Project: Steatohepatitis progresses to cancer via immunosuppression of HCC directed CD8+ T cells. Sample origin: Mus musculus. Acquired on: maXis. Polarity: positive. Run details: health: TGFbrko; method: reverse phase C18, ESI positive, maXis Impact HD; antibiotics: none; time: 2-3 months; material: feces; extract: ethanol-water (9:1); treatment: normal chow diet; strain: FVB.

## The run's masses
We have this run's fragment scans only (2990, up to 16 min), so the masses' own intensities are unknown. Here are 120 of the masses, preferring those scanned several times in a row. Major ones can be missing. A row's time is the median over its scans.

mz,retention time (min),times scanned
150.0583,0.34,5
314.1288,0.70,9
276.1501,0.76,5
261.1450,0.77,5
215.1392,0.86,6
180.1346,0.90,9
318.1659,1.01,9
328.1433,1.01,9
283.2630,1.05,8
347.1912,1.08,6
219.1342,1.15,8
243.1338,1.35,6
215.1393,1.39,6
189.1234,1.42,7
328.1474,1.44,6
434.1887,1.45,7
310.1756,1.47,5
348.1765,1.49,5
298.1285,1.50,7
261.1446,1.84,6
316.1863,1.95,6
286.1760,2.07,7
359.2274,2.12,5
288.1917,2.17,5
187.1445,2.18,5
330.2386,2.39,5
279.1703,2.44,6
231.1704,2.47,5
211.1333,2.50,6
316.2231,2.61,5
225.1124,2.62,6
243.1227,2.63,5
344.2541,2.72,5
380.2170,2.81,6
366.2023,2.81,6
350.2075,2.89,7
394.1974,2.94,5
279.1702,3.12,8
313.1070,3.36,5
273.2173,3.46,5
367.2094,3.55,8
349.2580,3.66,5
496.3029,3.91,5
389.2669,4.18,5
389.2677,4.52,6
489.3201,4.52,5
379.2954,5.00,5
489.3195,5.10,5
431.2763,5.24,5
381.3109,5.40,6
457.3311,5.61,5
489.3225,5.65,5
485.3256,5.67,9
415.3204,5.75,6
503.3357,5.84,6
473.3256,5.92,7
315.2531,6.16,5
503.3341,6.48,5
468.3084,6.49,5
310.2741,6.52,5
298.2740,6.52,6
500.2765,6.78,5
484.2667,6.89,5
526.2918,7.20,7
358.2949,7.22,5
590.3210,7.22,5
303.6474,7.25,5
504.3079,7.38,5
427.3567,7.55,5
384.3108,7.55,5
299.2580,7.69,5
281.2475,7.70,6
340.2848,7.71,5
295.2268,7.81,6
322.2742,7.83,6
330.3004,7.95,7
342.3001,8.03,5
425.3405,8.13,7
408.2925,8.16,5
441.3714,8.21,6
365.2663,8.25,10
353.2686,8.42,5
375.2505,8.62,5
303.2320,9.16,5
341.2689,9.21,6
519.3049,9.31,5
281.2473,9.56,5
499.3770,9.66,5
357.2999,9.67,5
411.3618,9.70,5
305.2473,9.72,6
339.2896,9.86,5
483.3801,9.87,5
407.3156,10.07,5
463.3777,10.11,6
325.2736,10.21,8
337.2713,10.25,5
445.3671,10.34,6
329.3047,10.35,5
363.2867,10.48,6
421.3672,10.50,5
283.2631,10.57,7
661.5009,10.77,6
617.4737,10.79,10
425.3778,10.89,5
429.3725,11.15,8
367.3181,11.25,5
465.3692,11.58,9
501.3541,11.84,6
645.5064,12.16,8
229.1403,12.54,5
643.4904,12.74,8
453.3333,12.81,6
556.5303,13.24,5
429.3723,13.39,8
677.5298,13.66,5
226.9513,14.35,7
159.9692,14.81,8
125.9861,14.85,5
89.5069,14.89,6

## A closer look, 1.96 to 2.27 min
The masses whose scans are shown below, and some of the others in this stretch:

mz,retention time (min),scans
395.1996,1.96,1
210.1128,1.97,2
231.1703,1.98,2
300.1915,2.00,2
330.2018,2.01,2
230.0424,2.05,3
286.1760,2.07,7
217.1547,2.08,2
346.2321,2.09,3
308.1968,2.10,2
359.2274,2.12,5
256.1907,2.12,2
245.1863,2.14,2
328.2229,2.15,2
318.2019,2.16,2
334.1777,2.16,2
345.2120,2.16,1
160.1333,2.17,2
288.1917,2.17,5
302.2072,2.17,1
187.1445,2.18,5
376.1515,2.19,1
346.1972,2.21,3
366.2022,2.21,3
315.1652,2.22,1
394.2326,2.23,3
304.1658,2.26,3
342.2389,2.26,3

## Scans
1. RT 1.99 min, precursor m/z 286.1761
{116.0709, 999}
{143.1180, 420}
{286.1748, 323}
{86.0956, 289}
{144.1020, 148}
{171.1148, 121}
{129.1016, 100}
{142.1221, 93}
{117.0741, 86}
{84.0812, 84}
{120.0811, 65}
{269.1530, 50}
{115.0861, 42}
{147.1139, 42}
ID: Ion C13H24N3O4+, likely [M+H]+ of C13H23N3O4; structure open. Confidence 0.94. Class: Carboxylic acids and derivatives.
Assigned peaks: 286.1748 precursor; 144.1020 C7H14NO2+; 143.1180 C7H15N2O+; 142.1221 C8H16NO+; 129.1016 C6H13N2O+; 120.0811 C8H10N+; 116.0709 C5H10NO2+; 115.0861 C5H11N2O+; 86.0956 C5H12N+; 84.0812 C5H10N+
Possible structures for C13H23N3O4 [M+H]+ (probability): Gly-Leu-Pro, CC(C)CC(NC(=O)CN)C(=O)N1CCCC1C(=O)O 0.26; Gly-Ile-Pro, CCC(C)C(NC(=O)CN)C(=O)N1CCCC1C(=O)O 0.11; CC(C)CC(N)C(=O)NCC(=O)N1CCCC1C(=O)O 0.05; something else 0.58

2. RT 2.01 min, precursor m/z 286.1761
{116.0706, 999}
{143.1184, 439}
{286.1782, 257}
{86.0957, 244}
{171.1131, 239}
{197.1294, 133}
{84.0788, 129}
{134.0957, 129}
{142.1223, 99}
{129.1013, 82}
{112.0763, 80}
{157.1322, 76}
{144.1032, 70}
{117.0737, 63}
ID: Ion C13H24N3O4+, likely [M+H]+ of C13H23N3O4; structure open. Confidence 0.91. Class: Carboxylic acids and derivatives.
Assigned peaks: 286.1782 precursor; 197.1294 C10H17N2O2+ (C3H7NO2 lost); 171.1131 C8H15N2O2+; 143.1184 C7H15N2O+; 142.1223 C8H16NO+; 134.0957 C9H12N+; 129.1013 C6H13N2O+; 116.0706 C5H10NO2+; 112.0763 C6H10NO+; 86.0957 C5H12N+
Possible structures for C13H23N3O4 [M+H]+ (probability): Gly-Leu-Pro, CC(C)CC(NC(=O)CN)C(=O)N1CCCC1C(=O)O 0.26; Gly-Ile-Pro, CCC(C)C(NC(=O)CN)C(=O)N1CCCC1C(=O)O 0.11; CC(C)CC(N)C(=O)NCC(=O)N1CCCC1C(=O)O 0.05; something else 0.58

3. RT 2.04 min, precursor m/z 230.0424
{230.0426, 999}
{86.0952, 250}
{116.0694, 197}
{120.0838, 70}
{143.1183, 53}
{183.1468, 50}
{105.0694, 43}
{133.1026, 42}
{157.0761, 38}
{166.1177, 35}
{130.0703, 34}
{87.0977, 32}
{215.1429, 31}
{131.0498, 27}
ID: Composition C10H9NNaO4+; not identified further. Another ion of the same compound would help confirm this.

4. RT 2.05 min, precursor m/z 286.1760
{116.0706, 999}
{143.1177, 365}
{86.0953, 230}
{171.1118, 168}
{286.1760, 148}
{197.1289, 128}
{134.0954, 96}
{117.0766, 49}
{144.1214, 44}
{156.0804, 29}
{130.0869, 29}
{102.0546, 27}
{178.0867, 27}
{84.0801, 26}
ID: Ion C13H24N3O4+, likely [M+H]+ of C13H23N3O4; structure open. Confidence 0.95.
Assigned peaks: 286.1760 precursor; 197.1289 C10H17N2O2+ (C3H7NO2 lost); 143.1177 C7H15N2O+; 116.0706 C5H10NO2+
Possible structures for C13H23N3O4 [M+H]+ (probability): Gly-Leu-Pro, CC(C)CC(NC(=O)CN)C(=O)N1CCCC1C(=O)O 0.26; Gly-Ile-Pro, CCC(C)C(NC(=O)CN)C(=O)N1CCCC1C(=O)O 0.11; CC(C)CC(N)C(=O)NCC(=O)N1CCCC1C(=O)O 0.05; something else 0.58

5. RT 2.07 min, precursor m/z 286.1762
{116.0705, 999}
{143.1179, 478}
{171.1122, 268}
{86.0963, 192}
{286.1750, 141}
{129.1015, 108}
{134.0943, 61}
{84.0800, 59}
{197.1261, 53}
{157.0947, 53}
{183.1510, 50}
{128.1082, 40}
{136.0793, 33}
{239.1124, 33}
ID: Ion C13H24N3O4+, likely [M+H]+ of C13H23N3O4; structure open. Confidence 0.94.
Assigned peaks: 286.1750 precursor; 171.1122 C8H15N2O2+; 143.1179 C7H15N2O+; 129.1015 C6H13N2O+; 116.0705 C5H10NO2+; 86.0963 C5H12N+; 84.0800 C5H10N+
Possible structures for C13H23N3O4 [M+H]+ (probability): Gly-Leu-Pro, CC(C)CC(NC(=O)CN)C(=O)N1CCCC1C(=O)O 0.14; Ala-Val-Pro, CC(N)C(=O)NC(C(=O)N1CCCC1C(=O)O)C(C)C 0.09; Gly-Ile-Pro, CCC(C)C(NC(=O)CN)C(=O)N1CCCC1C(=O)O 0.06; CC(C)CC(N)C(=O)NCC(=O)N1CCCC1C(=O)O 0.06; Val-Ala-Pro, CC(NC(=O)C(N)C(C)C)C(=O)N1CCCC1C(=O)O 0.03; something else 0.62

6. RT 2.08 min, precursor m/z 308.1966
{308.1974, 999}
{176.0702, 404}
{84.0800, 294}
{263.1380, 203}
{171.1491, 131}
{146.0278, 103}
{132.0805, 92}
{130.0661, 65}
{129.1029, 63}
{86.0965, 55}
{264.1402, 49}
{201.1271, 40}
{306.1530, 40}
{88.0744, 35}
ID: Tentative composition C16H26N3O3+. Confidence 0.64.
Assigned peaks: 308.1974 precursor; 263.1380 C14H19N2O3+ (C2H7N lost); 201.1271 C14H17O+; 176.0702 C10H10NO2+; 171.1491 C9H19N2O+; 132.0805 C9H10N+; 130.0661 C9H8N+; 129.1029 C6H13N2O+; 86.0965 C5H12N+; 84.0800 C5H10N+

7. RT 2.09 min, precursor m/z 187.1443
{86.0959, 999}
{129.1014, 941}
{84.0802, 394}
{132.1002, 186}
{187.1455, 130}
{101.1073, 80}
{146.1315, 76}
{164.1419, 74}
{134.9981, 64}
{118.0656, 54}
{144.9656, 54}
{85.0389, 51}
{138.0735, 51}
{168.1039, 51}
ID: Ion C9H19N2O2+, likely [M+H]+ of C9H18N2O2; structure open. This scan alone may not settle the call. Confidence 0.76.
Assigned peaks: 187.1455 precursor; 129.1014 C6H13N2O+ (C3H6O lost); 101.1073 C5H13N2+ (C4H6O2 lost); 86.0959 C5H12N+; 85.0389 C3H5N2O+; 84.0802 C5H10N+

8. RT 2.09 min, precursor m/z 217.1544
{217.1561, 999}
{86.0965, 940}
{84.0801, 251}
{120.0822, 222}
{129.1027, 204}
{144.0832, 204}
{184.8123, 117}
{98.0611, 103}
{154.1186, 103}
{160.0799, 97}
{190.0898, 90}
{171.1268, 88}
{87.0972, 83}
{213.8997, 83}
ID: Tentative composition C10H21N2O3+. Confidence 0.60.
Assigned peaks: 217.1561 precursor; 129.1027 C6H13N2O+ (C4H8O2 lost); 86.0965 C5H12N+; 84.0801 C5H10N+

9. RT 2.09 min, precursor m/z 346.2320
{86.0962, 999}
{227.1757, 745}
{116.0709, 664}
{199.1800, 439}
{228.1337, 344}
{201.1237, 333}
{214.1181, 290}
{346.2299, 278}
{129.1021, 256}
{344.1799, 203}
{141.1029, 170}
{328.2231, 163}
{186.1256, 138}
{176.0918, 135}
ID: Ion C16H32N3O5+, likely [M+H]+ of C16H31N3O5; structure open. This scan alone may not settle the call. Confidence 0.87.
Assigned peaks: 346.2299 precursor; 328.2231 C16H30N3O4+ (H2O lost); 228.1337 C10H18N3O3+; 227.1757 C12H23N2O2+; 214.1181 C9H16N3O3+; 201.1237 C9H17N2O3+; 199.1800 C11H23N2O+; 176.0918 C7H14NO4+; 141.1029 C7H13N2O+; 129.1021 C6H13N2O+; 116.0709 C5H10NO2+; 86.0962 C5H12N+

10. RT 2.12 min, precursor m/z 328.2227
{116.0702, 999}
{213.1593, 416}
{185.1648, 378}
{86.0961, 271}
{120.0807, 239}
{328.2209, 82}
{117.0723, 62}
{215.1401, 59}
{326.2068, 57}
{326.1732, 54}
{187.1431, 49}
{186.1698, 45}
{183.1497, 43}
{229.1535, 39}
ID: Ion C16H30N3O4+, likely [M+H]+ of C16H29N3O4; structure open. Confidence 0.93. Class: Carboxylic acids and derivatives.
Assigned peaks: 328.2209 precursor; 215.1401 C10H19N2O3+; 213.1593 C11H21N2O2+; 185.1648 C10H21N2O+; 183.1497 C10H19N2O+; 120.0807 C8H10N+; 116.0702 C5H10NO2+; 86.0961 C5H12N+
Possible structures for C16H29N3O4 [M+H]+ (probability): Ile-Val-Pro, CCC(C)C(N)C(=O)NC(C(=O)N1CCCC1C(=O)O)C(C)C 0.10; Val-Ile-Pro, CCC(C)C(NC(=O)C(N)C(C)C)C(=O)N1CCCC1C(=O)O 0.08; Leu-Val-Pro, CC(C)CC(N)C(=O)NC(C(=O)N1CCCC1C(=O)O)C(C)C 0.06; Val-Leu-Pro, CC(C)CC(NC(=O)C(N)C(C)C)C(=O)N1CCCC1C(=O)O 0.04; something else 0.72

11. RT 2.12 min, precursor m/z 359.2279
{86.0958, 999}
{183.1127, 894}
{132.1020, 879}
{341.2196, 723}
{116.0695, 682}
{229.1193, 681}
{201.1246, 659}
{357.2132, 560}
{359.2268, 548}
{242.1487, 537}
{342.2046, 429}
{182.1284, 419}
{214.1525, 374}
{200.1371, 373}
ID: Ion C16H31N4O5+, likely [M+H]+ of C16H30N4O5; structure open. Confidence 0.97.
Assigned peaks: 359.2268 precursor; 341.2196 C16H29N4O4+ (H2O lost); 242.1487 C11H20N3O3+; 229.1193 C10H17N2O4+; 183.1127 C9H15N2O2+; 182.1284 C9H16N3O+; 132.1020 C6H14NO2+; 86.0958 C5H12N+

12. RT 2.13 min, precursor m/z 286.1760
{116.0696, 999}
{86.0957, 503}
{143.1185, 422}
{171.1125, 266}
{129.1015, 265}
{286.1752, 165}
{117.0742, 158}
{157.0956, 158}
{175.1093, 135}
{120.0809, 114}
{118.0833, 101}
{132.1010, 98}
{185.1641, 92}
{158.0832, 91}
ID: Ion C13H24N3O4+, likely [M+H]+ of C13H23N3O4; structure open. Confidence 0.84.
Assigned peaks: 286.1752 precursor; 185.1641 C10H21N2O+; 171.1125 C8H15N2O2+; 143.1185 C7H15N2O+; 132.1010 C6H14NO2+; 129.1015 C6H13N2O+; 120.0809 C8H10N+; 86.0957 C5H12N+
Possible structures for C13H23N3O4 [M+H]+ (probability): CC(C)CC(N)C(=O)NCC(=O)N1CCCC1C(=O)O 0.18; Ile-Gly-Pro, CCC(C)C(N)C(=O)NCC(=O)N1CCCC1C(=O)O 0.15; Gly-Leu-Pro, CC(C)CC(NC(=O)CN)C(=O)N1CCCC1C(=O)O 0.11; Gly-Ile-Pro, CCC(C)C(NC(=O)CN)C(=O)N1CCCC1C(=O)O 0.09; Val-Ala-Pro, CC(NC(=O)C(N)C(C)C)C(=O)N1CCCC1C(=O)O 0.04; something else 0.43

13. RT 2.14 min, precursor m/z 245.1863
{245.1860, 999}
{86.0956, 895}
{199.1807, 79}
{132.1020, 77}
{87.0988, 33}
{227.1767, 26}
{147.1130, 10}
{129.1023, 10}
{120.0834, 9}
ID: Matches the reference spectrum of Leucylleucine. Formula C12H24N2O3, ion [M+H]+, structure C(N)(CC(C)C)C(=O)NC(CC(C)C)C(=O)O. No standard was run, so an isomer is possible.
Assigned peaks: 245.1860 precursor; 227.1767 C12H23N2O2+ (H2O lost); 199.1807 C11H23N2O+ (CH2O2 lost); 147.1130 C6H15N2O2+ (C6H10O lost); 132.1020 C6H14NO2+; 86.0956 C5H12N+

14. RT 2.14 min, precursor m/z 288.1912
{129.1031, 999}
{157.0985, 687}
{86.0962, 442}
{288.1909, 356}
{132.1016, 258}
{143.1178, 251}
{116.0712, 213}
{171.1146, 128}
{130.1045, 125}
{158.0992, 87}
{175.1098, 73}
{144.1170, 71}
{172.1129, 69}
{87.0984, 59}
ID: Ion C13H26N3O4+, likely [M+H]+ of C13H25N3O4; structure open. Confidence 0.97.
Assigned peaks: 288.1909 precursor; 172.1129 C12H14N+; 143.1178 C7H15N2O+; 132.1016 C6H14NO2+; 129.1031 C6H13N2O+; 116.0712 C5H10NO2+; 86.0962 C5H12N+
Possible structures for C13H25N3O4 [M+H]+ (probability): Gly-Val-Leu, CC(C)CC(NC(=O)C(NC(=O)CN)C(C)C)C(=O)O 0.16; Gly-Leu-Val, CC(C)CC(NC(=O)CN)C(=O)NC(C(=O)O)C(C)C 0.11; Gly-Val-Ile, CCC(C)C(NC(=O)C(NC(=O)CN)C(C)C)C(=O)O 0.09; Gly-Ile-Val, CCC(C)C(NC(=O)CN)C(=O)NC(C(=O)O)C(C)C 0.07; something else 0.57

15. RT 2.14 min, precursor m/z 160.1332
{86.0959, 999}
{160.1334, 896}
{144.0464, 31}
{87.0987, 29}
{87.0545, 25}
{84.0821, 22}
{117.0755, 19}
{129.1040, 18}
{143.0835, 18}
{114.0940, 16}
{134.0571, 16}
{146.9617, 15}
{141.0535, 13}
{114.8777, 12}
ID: Composition C8H18NO2+; not identified further. This scan alone may not settle the call. Confidence 0.98.
Assigned peaks: 160.1334 precursor; 86.0959 C5H12N+ (C3H6O2 lost)

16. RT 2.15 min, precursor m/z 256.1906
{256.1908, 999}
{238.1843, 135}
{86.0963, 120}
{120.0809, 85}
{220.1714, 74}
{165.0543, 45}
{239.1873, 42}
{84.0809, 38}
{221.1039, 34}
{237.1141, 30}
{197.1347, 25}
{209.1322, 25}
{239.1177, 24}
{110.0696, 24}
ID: Tentative composition C14H26NO3+.

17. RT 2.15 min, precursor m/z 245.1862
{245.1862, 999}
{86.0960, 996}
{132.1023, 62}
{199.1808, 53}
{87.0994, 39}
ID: Ion C12H25N2O3+, likely [M+H]+ of C12H24N2O3; structure open. Confidence 0.99.
Assigned peaks: 245.1862 precursor; 199.1808 C11H23N2O+ (CH2O2 lost); 132.1023 C6H14NO2+; 86.0960 C5H12N+
Possible structures for C12H24N2O3 [M+H]+ (probability): Isoleucylisoleucine, CCC(C)C(N)C(=O)NC(C(=O)O)C(C)CC 0.06; Leucylleucine, CC(C)CC(N)C(=O)NC(CC(C)C)C(=O)O 0.05; H-Leu-Ile-OH, CCC(C)C(NC(=O)C(N)CC(C)C)C(=O)O 0.05; H-Ile-Leu-OH, CCC(C)C(N)C(=O)NC(CC(C)C)C(=O)O 0.04; something else 0.80

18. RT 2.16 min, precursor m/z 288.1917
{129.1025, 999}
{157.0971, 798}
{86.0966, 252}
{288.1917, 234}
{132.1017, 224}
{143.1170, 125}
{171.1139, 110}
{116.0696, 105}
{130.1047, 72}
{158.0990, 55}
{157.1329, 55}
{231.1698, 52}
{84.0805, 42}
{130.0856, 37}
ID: Ion C13H26N3O4+, likely [M+H]+ of C13H25N3O4; structure open. Confidence 0.97.
Assigned peaks: 288.1917 precursor; 231.1698 C11H23N2O3+ (C2H3NO lost); 157.1329 C8H17N2O+; 157.0971 C7H13N2O2+; 143.1170 C7H15N2O+; 132.1017 C6H14NO2+; 129.1025 C6H13N2O+; 86.0966 C5H12N+; 84.0805 C5H10N+
Possible structures for C13H25N3O4 [M+H]+ (probability): Gly-Val-Leu, CC(C)CC(NC(=O)C(NC(=O)CN)C(C)C)C(=O)O 0.16; Gly-Leu-Val, CC(C)CC(NC(=O)CN)C(=O)NC(C(=O)O)C(C)C 0.11; Gly-Val-Ile, CCC(C)C(NC(=O)C(NC(=O)CN)C(C)C)C(=O)O 0.09; Gly-Ile-Val, CCC(C)C(NC(=O)CN)C(=O)NC(C(=O)O)C(C)C 0.07; something else 0.57

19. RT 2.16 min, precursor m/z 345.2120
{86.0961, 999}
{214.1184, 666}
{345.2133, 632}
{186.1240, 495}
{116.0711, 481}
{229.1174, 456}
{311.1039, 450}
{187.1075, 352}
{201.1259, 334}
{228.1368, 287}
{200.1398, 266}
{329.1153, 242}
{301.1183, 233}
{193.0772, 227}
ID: Tentative composition C15H29N4O5+. Confidence 0.53.
Assigned peaks: 345.2133 precursor; 229.1174 C10H17N2O4+; 214.1184 C9H16N3O3+; 201.1259 C12H15N3+•; 200.1398 C9H18N3O2+; 187.1075 C8H15N2O3+; 186.1240 C8H16N3O2+; 116.0711 C5H10NO2+; 86.0961 C5H12N+
Possible structures for C15H28N4O5 [M+H]+ (probability): Val-Asn-Ile, CCC(C)C(NC(=O)C(CC(N)=O)NC(=O)C(N)C(C)C)C(=O)O 0.04; Val-Asn-Leu, CC(C)CC(NC(=O)C(CC(N)=O)NC(=O)C(N)C(C)C)C(=O)O 0.04; Leu-Asn-Val, CC(C)CC(N)C(=O)NC(CC(N)=O)C(=O)NC(C(=O)O)C(C)C 0.03; something else 0.89

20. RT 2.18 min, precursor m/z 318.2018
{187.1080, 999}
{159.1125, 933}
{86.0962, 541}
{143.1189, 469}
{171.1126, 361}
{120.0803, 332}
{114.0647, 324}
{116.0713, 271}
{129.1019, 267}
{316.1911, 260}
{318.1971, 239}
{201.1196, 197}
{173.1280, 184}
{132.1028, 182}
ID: Ion C14H28N3O5+, likely [M+H]+ of C14H27N3O5; structure open. This scan alone may not settle the call. Confidence 0.93.
Assigned peaks: 187.1080 C8H15N2O3+; 173.1280 C8H17N2O2+; 171.1126 C8H15N2O2+; 159.1125 C7H15N2O2+; 143.1189 C7H15N2O+; 132.1028 C6H14NO2+; 129.1019 C6H13N2O+; 120.0803 C8H10N+; 116.0713 C5H10NO2+; 86.0962 C5H12N+

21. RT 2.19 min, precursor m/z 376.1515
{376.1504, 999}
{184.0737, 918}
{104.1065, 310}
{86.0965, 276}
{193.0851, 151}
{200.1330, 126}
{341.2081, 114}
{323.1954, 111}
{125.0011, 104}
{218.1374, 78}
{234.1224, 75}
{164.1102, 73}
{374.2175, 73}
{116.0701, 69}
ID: Low-mass fragments fit 116.0701 C5H10NO2+, 104.1065 C5H14NO+, 86.0965 C5H12N+. No confident formula. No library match.

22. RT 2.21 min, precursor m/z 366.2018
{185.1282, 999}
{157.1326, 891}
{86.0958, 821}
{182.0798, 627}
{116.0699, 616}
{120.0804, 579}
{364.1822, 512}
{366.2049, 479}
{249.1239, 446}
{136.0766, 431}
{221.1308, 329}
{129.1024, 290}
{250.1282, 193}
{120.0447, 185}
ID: Ion C18H28N3O5+, likely [M+H]+ of C18H27N3O5; structure open. Confidence 0.79.
Assigned peaks: 366.2049 precursor; 249.1239 C13H17N2O3+; 185.1282 C9H17N2O2+; 157.1326 C8H17N2O+; 136.0766 C8H10NO+; 129.1024 C6H13N2O+; 120.0804 C8H10N+; 120.0447 C7H6NO+; 116.0699 C5H10NO2+; 86.0958 C5H12N+
Possible structures for C18H27N3O5 [M+H]+ (probability): Leu-Ala-Tyr, CC(C)CC(N)C(=O)NC(C)C(=O)NC(Cc1ccc(O)cc1)C(=O)O 0.14; Ala-Leu-Tyr, CC(C)CC(NC(=O)C(C)N)C(=O)NC(Cc1ccc(O)cc1)C(=O)O 0.07; Ile-Ala-Tyr, CCC(C)C(N)C(=O)NC(C)C(=O)NC(Cc1ccc(O)cc1)C(=O)O 0.06; Ala-Ile-Tyr, CCC(C)C(NC(=O)C(C)N)C(=O)NC(Cc1ccc(O)cc1)C(=O)O 0.05; something else 0.68

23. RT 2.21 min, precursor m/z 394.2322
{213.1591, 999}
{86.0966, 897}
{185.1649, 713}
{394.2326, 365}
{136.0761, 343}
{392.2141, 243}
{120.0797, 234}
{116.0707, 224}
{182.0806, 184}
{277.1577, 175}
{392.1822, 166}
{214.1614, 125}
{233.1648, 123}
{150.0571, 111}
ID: [M+H]+ of C20H31N3O5; a weak lead is Val-Ile-Tyr, CCC(C)C(NC(=O)C(N)C(C)C)C(=O)NC(Cc1ccc(O)cc1)C(=O)O or something close to it. Confidence 0.51.
Assigned peaks: 394.2326 precursor; 277.1577 C18H19N3+•; 233.1648 C14H21N2O+; 213.1591 C11H21N2O2+; 185.1649 C10H21N2O+; 182.0806 C9H12NO3+; 136.0761 C8H10NO+; 116.0707 C5H10NO2+; 86.0966 C5H12N+

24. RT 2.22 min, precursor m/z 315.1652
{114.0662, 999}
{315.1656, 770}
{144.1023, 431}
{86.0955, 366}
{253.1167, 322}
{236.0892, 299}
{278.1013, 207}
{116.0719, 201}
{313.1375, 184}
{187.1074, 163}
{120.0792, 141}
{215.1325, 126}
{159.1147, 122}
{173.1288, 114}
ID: Low-mass fragments fit 144.1023 C7H14NO2+, 114.0662 C4H8N3O+. No confident formula. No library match.

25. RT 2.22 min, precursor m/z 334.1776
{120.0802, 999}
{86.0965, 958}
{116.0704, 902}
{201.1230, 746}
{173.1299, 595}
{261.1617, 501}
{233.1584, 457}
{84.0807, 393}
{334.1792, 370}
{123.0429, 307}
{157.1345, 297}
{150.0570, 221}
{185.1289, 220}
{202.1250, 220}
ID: Tentative composition C14H28N3O4S+. This scan alone may not settle the call. Confidence 0.66.
Assigned peaks: 334.1792 precursor; 233.1584 C12H25O2S+; 201.1230 C9H17N2O3+; 185.1289 C9H17N2O2+; 157.1345 C8H17N2O+; 123.0429 C5H5N3O+•; 120.0802 C8H10N+; 116.0704 C5H10NO2+; 86.0965 C5H12N+; 84.0807 C5H10N+

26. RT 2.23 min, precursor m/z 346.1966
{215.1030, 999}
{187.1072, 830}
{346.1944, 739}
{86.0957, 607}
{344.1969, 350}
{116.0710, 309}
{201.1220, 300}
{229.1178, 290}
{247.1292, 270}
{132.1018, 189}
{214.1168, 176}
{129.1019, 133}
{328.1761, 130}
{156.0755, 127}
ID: Formula candidates: C15H28N3O6+, score 0.78. The first would be C15H27N3O6 as [M+H]+. If C15H28N3O6+: peaks explained: 247.1292 C10H19N2O5+, 229.1178 C10H17N2O4+, 215.1030 C9H15N2O4+, 187.1072 C8H15N2O3+, 132.1018 C6H14NO2+, 129.1019 C6H13N2O+, 116.0710 C5H10NO2+, 86.0957 C5H12N+. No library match.

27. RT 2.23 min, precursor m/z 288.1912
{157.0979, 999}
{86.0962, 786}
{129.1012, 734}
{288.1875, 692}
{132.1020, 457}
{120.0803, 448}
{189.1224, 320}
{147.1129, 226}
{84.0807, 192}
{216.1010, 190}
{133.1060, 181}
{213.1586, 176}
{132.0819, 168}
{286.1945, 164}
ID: Neutral losses: C2H5NO2 to 213.1586. Low-mass fragments fit 147.1129 C6H15N2O2+, 132.1020 C6H14NO2+, 120.0803 C8H10N+, 86.0962 C5H12N+, 84.0807 C5H10N+. No confident formula. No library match.

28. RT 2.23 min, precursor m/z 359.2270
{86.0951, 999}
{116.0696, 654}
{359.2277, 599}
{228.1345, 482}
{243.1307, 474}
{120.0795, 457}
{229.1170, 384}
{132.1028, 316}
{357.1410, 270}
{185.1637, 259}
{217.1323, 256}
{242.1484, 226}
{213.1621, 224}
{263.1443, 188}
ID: Tentative composition C16H31N4O5+. This scan alone may not settle the call.

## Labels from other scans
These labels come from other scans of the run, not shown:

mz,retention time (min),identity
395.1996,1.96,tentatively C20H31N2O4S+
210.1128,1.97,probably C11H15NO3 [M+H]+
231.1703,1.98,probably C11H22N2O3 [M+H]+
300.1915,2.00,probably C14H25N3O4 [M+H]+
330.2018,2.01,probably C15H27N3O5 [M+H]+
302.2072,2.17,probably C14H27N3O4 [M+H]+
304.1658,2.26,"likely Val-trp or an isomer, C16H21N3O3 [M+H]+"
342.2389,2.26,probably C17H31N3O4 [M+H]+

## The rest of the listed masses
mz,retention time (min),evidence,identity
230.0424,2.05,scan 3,probably C10H9NNaO4+
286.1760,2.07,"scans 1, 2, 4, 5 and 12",probably C13H23N3O4 [M+H]+
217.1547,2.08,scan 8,tentatively C10H21N2O3+
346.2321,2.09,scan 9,probably C16H31N3O5 [M+H]+
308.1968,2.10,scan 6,tentatively C16H26N3O3+
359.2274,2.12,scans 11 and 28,probably C16H30N4O5 [M+H]+
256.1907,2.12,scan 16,tentatively C14H26NO3+
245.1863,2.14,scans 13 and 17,"putatively Leucylleucine or an isomer, C12H24N2O3 [M+H]+"
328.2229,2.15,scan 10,probably C16H29N3O4 [M+H]+
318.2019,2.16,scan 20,probably C14H27N3O5 [M+H]+
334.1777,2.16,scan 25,tentatively C14H28N3O4S+
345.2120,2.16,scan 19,tentatively C15H29N4O5+
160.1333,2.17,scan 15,probably C8H18NO2+
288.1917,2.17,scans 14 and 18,probably C13H25N3O4 [M+H]+
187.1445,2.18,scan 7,probably C9H18N2O2 [M+H]+
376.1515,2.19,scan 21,unknown
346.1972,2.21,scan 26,unknown
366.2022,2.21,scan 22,probably C18H27N3O5 [M+H]+
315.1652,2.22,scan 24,unknown
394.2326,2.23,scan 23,"tentatively Val-Ile-Tyr or an isomer, C20H31N3O5 [M+H]+"